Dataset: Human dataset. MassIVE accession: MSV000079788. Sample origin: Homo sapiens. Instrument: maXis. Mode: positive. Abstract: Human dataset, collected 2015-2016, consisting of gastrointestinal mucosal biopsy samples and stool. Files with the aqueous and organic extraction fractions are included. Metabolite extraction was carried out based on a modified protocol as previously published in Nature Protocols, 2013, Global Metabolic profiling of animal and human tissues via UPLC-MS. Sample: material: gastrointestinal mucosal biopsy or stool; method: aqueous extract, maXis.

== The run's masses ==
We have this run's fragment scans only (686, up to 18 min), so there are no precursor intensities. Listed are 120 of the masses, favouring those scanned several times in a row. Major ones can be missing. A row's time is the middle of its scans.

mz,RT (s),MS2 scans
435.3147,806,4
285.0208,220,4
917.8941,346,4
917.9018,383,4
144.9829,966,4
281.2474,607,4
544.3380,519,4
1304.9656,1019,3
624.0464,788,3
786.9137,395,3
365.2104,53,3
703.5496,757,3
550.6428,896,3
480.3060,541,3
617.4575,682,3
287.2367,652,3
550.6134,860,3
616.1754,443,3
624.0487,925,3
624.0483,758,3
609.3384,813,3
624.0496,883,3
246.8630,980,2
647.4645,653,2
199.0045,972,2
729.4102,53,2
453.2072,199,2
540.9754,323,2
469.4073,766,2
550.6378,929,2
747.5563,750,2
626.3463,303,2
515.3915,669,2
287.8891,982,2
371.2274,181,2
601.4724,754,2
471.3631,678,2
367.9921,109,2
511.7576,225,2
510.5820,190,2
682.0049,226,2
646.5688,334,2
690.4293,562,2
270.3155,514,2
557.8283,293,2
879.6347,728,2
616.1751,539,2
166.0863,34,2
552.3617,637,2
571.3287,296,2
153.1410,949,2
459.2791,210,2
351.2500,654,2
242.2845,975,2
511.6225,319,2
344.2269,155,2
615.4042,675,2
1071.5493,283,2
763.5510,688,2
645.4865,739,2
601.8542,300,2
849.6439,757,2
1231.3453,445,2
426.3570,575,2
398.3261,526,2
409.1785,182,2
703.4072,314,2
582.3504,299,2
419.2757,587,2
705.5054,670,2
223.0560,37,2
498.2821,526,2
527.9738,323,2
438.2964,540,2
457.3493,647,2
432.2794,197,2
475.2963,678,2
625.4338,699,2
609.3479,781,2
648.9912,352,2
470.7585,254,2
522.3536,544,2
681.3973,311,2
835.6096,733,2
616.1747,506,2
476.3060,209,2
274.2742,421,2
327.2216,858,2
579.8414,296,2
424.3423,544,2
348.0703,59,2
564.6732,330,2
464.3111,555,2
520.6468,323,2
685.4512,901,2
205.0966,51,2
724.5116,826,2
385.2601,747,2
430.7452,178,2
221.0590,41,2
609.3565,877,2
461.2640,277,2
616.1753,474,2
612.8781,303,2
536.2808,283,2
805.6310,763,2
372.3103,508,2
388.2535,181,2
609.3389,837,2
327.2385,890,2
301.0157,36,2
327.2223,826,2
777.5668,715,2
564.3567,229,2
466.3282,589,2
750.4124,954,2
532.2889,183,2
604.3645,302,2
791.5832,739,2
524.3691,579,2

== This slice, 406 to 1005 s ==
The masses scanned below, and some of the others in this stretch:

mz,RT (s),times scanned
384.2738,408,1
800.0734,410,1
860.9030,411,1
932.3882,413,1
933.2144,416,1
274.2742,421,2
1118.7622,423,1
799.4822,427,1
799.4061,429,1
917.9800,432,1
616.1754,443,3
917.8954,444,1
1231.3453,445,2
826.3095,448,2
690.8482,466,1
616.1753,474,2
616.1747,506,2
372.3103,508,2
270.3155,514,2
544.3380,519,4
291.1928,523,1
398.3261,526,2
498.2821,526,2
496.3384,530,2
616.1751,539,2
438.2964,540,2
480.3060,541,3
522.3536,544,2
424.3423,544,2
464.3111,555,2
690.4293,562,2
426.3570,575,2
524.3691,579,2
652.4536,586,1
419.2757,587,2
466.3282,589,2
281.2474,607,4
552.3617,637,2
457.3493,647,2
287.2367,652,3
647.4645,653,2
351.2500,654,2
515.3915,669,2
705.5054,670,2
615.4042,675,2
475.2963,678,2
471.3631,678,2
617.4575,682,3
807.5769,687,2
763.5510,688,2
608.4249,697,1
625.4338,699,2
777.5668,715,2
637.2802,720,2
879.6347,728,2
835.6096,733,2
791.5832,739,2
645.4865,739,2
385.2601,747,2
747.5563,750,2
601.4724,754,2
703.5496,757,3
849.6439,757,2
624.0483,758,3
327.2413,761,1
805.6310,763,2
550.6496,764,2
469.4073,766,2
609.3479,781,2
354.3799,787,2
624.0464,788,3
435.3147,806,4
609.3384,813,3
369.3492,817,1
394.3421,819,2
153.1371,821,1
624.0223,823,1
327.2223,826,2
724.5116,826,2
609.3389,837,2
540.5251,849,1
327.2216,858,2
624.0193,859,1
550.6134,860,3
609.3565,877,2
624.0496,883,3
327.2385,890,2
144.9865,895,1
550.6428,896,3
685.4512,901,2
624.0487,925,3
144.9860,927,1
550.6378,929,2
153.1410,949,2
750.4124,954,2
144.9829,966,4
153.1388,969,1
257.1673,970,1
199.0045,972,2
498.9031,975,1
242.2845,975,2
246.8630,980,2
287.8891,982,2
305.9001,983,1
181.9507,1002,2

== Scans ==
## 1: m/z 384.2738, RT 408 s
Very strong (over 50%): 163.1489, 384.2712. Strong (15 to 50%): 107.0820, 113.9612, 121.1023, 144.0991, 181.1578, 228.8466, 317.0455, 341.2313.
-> Best ion formula, uncertain: C21H38NO5+. Much of the strong signal is not assigned to this ion.

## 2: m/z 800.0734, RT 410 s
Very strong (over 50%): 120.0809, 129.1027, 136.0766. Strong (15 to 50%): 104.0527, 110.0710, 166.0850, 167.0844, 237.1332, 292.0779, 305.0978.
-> Fragments with one fitting formula: 129.1027 C6H13N2O+, 120.0809 C8H10N+.

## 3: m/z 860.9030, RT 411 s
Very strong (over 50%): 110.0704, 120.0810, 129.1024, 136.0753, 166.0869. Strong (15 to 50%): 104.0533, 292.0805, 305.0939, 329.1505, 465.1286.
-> Fragments with one fitting formula: 120.0810 C8H10N+.

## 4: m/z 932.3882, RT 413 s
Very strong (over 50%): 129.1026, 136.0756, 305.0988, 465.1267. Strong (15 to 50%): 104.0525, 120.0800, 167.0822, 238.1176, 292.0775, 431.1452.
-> Fragments with one fitting formula: 129.1026 C6H13N2O+.

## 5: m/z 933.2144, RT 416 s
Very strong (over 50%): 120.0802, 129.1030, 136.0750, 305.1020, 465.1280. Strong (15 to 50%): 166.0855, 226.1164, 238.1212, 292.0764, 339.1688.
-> Fragments with one fitting formula: 129.1030 C6H13N2O+, 120.0802 C8H10N+.

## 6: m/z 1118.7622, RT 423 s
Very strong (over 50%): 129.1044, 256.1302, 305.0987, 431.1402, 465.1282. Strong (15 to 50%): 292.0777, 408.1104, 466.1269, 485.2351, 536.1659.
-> Unknown.

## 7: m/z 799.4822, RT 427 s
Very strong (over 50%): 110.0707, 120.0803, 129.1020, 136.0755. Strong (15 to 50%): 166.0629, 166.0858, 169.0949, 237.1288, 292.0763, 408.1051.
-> Fragments with one fitting formula: 120.0803 C8H10N+.

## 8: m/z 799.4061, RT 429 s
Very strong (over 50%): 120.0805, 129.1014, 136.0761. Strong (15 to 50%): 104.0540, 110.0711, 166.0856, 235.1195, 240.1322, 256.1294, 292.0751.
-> Fragments with one fitting formula: 136.0761 C8H10NO+, 120.0805 C8H10N+.

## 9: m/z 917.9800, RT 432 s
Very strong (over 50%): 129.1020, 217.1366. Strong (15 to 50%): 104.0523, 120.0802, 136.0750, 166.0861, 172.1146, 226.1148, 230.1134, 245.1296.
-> Fragments with one fitting formula: 120.0802 C8H10N+.

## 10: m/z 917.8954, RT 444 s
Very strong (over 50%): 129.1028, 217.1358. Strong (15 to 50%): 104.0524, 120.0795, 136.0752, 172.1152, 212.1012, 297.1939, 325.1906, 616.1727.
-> Fragments with one fitting formula: 129.1028 C6H13N2O+.

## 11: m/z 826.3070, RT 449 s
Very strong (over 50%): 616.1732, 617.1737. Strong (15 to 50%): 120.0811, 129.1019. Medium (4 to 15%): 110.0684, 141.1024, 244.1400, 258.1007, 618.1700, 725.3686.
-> Fragments with one fitting formula: 120.0811 C8H10N+.

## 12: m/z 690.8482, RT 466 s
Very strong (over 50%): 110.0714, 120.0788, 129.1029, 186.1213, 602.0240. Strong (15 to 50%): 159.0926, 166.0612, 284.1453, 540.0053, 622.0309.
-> Fragments with one fitting formula: 129.1029 C6H13N2O+.

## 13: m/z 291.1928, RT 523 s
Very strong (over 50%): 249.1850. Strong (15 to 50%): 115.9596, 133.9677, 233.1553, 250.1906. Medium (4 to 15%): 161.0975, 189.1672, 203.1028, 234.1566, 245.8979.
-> Best ion formula, uncertain: C18H27O3+. A better scan would help confirm this.

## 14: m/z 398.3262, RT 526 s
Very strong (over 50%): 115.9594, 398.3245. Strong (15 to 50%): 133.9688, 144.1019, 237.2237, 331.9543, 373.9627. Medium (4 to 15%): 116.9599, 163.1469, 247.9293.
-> Best ion formula, uncertain: C23H44NO4+. A better scan would help confirm this. Much of the strong signal is not assigned to this ion.

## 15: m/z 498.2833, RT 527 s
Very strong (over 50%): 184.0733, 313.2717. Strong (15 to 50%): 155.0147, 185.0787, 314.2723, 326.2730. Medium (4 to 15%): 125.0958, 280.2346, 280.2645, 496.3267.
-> Best ion formula, uncertain: C22H45NO9P+.
Fragment ions:
  125.0958 C8H13O+
  184.0733 C5H15NO4P+
  280.2645 C18H34NO+
  313.2717 C19H37O3+

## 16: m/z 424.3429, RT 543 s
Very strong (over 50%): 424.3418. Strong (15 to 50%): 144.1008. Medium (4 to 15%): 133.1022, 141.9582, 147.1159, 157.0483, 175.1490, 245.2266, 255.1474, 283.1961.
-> Best ion formula, uncertain: C25H46NO4+. A better scan would help confirm this.

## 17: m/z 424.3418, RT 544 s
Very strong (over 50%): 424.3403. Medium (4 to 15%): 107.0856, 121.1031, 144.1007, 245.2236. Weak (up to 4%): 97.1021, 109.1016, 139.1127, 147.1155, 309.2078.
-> Best ion formula, uncertain: C25H46NO4+.
Fragment ions:
  97.1021 C7H13+
  107.0856 C8H11+
  109.1016 C8H13+
  139.1127 C9H15O+
  144.1007 C7H14NO2+
  147.1155 C11H15+
  245.2236 C18H29+
  309.2078 C18H29O4+
  424.3403 C25H46NO4+ precursor

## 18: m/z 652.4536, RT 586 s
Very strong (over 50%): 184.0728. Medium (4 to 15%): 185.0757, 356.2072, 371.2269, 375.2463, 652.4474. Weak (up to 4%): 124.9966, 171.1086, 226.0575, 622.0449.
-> A weak lead: PC O-25:1;O2, C33H66NO9P, [M+H]+.
Fragment ions:
  184.0728 C5H15NO4P+
  356.2072 C18H30NO6+
  652.4474 C33H67NO9P+ precursor

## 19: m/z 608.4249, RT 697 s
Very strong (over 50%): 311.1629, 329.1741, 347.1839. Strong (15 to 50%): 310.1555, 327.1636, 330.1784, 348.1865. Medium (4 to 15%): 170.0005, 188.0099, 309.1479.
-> Formula candidates: C33H58N3O7+ 0.09.

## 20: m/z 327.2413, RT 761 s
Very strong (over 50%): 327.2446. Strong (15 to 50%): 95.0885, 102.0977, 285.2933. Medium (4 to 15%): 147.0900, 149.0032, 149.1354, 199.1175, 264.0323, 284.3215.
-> Unknown.

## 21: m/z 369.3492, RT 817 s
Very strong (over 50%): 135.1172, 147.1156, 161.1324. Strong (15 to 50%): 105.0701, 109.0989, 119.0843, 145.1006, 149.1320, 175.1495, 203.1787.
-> Best ion formula, uncertain: C27H45+.
Fragment ions:
  105.0701 C8H9+
  119.0843 C9H11+
  135.1172 C10H15+
  145.1006 C11H13+
  147.1156 C11H15+
  149.1320 C11H17+
  161.1324 C12H17+
  203.1787 C15H23+
Chance of each structure:
  5-beta-cholestan-3-beta,6-beta-diol, CC(C)CCCC(C)C1CCC2C3CC(O)C4CC(O)CCC4(C)C3CCC12C as [M+H-2H2O]+, p=0.08
  5beta-cholestane-3alpha,7alpha-diol, CC(C)CCCC(C)C1CCC2C3C(O)CC4CC(O)CCC4(C)C3CCC12C as [M+H-2H2O]+, p=0.05
  CCCCCCC(C)C1CCC2C3CC=C4CC(O)CCC4(C)C3CCC12C as [M+H-H2O]+, p=0.04
  Cholesterol, CC(C)CCCC(C)C1CCC2C3CC=C4CC(O)CCC4(C)C3CCC12C as [M+H-H2O]+, p=0.04
  something else, p=0.79

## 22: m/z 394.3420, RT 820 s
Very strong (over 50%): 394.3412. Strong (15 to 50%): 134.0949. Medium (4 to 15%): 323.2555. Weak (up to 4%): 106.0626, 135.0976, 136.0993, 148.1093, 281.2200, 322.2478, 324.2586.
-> Formula candidates: C23H44N3O2+ 0.29.

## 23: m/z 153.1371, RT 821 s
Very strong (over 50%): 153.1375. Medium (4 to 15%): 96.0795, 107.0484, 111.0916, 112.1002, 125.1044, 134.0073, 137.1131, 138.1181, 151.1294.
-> Best ion formula, uncertain: C9H17N2+.

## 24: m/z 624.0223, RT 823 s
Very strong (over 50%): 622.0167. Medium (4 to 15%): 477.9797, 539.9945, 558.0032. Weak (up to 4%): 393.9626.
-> Reads as inorganic or metal-containing ion.

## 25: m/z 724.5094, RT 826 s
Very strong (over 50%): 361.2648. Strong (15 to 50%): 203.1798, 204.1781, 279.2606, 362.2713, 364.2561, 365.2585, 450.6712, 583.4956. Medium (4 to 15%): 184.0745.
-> No confident match or formula.

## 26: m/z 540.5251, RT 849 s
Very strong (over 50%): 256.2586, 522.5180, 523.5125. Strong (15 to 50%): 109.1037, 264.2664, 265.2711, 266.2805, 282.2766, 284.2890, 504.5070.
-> Losses from the precursor: 2 H2O to 504.5070.

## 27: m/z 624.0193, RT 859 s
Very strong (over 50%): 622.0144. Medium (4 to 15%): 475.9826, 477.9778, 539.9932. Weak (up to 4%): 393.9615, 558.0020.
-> Reads as inorganic or metal-containing ion.

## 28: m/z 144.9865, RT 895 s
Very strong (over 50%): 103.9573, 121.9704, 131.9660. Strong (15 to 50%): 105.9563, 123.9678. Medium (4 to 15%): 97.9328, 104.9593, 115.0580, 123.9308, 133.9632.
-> Reads as inorganic or metal-containing ion.

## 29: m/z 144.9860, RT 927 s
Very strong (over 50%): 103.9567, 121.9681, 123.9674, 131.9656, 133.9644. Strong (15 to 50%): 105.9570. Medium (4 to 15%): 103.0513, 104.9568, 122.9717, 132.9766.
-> Reads as inorganic or metal-containing ion.

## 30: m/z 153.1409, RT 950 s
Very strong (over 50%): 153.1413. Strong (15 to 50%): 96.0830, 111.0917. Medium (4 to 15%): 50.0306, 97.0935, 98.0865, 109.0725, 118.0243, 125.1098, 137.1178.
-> Losses from the precursor: C2H4 to 125.1098.

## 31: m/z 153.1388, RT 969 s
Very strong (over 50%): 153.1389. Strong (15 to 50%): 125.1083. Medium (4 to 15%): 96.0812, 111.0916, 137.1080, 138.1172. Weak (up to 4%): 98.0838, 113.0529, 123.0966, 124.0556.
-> The ion is C9H17N2+.

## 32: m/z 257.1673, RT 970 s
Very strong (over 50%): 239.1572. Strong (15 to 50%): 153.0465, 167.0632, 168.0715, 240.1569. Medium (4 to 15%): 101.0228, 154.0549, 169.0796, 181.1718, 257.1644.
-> Losses from the precursor: H2O to 239.1572. Formula candidates: C13H25N2OS+ 0.40.

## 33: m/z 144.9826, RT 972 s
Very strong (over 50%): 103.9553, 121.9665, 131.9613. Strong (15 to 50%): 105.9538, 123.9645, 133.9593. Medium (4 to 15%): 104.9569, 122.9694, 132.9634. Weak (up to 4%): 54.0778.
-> Reads as inorganic or metal-containing ion.

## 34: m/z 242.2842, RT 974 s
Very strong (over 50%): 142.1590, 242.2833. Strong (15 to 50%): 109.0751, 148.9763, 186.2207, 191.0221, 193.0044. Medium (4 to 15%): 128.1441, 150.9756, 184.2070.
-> The ion is C16H36N+.

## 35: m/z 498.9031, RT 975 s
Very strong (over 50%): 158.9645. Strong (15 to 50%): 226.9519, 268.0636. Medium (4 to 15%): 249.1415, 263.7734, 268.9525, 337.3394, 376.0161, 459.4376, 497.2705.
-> Reads as salt cluster ion. A better scan would help confirm this.

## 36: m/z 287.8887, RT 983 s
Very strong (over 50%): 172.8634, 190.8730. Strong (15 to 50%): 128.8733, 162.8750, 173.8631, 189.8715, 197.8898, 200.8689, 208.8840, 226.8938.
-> Best ion formula, uncertain: C4H4BrNO7P+. Much of the strong signal is not assigned to this ion.

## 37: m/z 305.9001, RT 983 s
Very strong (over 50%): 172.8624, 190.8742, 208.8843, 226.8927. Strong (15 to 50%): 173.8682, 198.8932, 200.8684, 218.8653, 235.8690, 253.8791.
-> Reads as inorganic or metal-containing ion. A better scan would help confirm this.

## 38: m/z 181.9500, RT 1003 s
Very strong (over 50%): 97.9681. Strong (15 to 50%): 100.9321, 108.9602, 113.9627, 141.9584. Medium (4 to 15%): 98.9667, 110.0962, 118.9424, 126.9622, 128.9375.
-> Reads as inorganic or metal-containing ion. A better scan would help confirm this.

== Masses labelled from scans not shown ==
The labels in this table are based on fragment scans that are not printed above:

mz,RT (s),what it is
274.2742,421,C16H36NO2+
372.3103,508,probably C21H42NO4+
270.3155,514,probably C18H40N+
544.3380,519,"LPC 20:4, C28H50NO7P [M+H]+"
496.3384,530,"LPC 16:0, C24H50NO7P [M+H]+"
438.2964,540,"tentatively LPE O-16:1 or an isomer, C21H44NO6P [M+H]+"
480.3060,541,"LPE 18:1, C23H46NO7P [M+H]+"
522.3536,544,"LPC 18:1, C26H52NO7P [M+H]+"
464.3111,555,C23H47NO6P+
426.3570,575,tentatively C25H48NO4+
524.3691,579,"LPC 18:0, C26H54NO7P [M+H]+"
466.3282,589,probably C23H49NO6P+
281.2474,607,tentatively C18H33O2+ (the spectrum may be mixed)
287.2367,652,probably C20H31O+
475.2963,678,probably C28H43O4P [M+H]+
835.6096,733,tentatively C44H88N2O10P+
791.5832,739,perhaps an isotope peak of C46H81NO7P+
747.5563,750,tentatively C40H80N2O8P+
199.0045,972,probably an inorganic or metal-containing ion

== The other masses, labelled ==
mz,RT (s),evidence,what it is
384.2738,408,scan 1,tentatively C21H38NO5+ (the spectrum may be mixed)
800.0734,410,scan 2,unassigned
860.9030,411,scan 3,unassigned
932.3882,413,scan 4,unassigned
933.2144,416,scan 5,unassigned
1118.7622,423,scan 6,unassigned
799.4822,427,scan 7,unassigned
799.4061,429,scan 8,unassigned
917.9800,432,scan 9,unassigned
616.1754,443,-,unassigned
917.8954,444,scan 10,unassigned
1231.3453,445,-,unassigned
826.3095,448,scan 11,unassigned
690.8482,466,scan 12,unassigned
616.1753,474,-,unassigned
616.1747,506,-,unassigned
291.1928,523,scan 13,tentatively C18H27O3+
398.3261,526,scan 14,tentatively C23H44NO4+ (the spectrum may be mixed)
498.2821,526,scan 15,tentatively C22H45NO9P+
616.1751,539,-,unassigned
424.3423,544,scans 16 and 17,tentatively C25H46NO4+
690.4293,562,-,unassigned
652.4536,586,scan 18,"tentatively PC O-25:1;O2, C33H66NO9P [M+H]+"
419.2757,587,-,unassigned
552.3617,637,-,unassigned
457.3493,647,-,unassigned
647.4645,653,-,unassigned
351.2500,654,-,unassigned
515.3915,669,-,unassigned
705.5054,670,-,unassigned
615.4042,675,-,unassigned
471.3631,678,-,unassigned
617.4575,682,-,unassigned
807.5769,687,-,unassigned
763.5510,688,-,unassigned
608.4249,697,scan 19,unassigned
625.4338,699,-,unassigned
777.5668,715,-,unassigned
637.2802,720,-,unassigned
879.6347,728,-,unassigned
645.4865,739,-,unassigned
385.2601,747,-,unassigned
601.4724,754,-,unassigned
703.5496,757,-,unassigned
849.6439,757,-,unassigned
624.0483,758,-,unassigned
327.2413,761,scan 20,unassigned
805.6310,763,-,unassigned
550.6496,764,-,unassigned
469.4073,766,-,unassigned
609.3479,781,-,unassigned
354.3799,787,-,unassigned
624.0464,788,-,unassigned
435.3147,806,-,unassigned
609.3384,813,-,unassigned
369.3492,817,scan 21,tentatively C27H45+
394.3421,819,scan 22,unassigned
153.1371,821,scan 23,tentatively C9H17N2+
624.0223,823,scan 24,probably an inorganic or metal-containing ion
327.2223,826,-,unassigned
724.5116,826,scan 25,unassigned
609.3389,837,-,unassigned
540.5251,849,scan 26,unassigned
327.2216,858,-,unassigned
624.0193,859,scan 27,probably an inorganic or metal-containing ion
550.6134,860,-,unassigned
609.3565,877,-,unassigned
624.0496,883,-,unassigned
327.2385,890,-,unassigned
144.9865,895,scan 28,probably an inorganic or metal-containing ion
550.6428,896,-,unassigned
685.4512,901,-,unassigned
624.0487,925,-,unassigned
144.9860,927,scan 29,probably an inorganic or metal-containing ion
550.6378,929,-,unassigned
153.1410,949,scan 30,unassigned
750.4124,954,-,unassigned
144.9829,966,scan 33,probably an inorganic or metal-containing ion
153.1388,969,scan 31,probably C9H17N2+
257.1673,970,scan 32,unassigned
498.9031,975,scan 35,probably a salt cluster ion
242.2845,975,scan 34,probably C16H36N+
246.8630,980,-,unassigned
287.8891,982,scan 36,tentatively C4H4BrNO7P+ (the spectrum may be mixed)
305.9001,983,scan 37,probably an inorganic or metal-containing ion
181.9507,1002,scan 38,probably an inorganic or metal-containing ion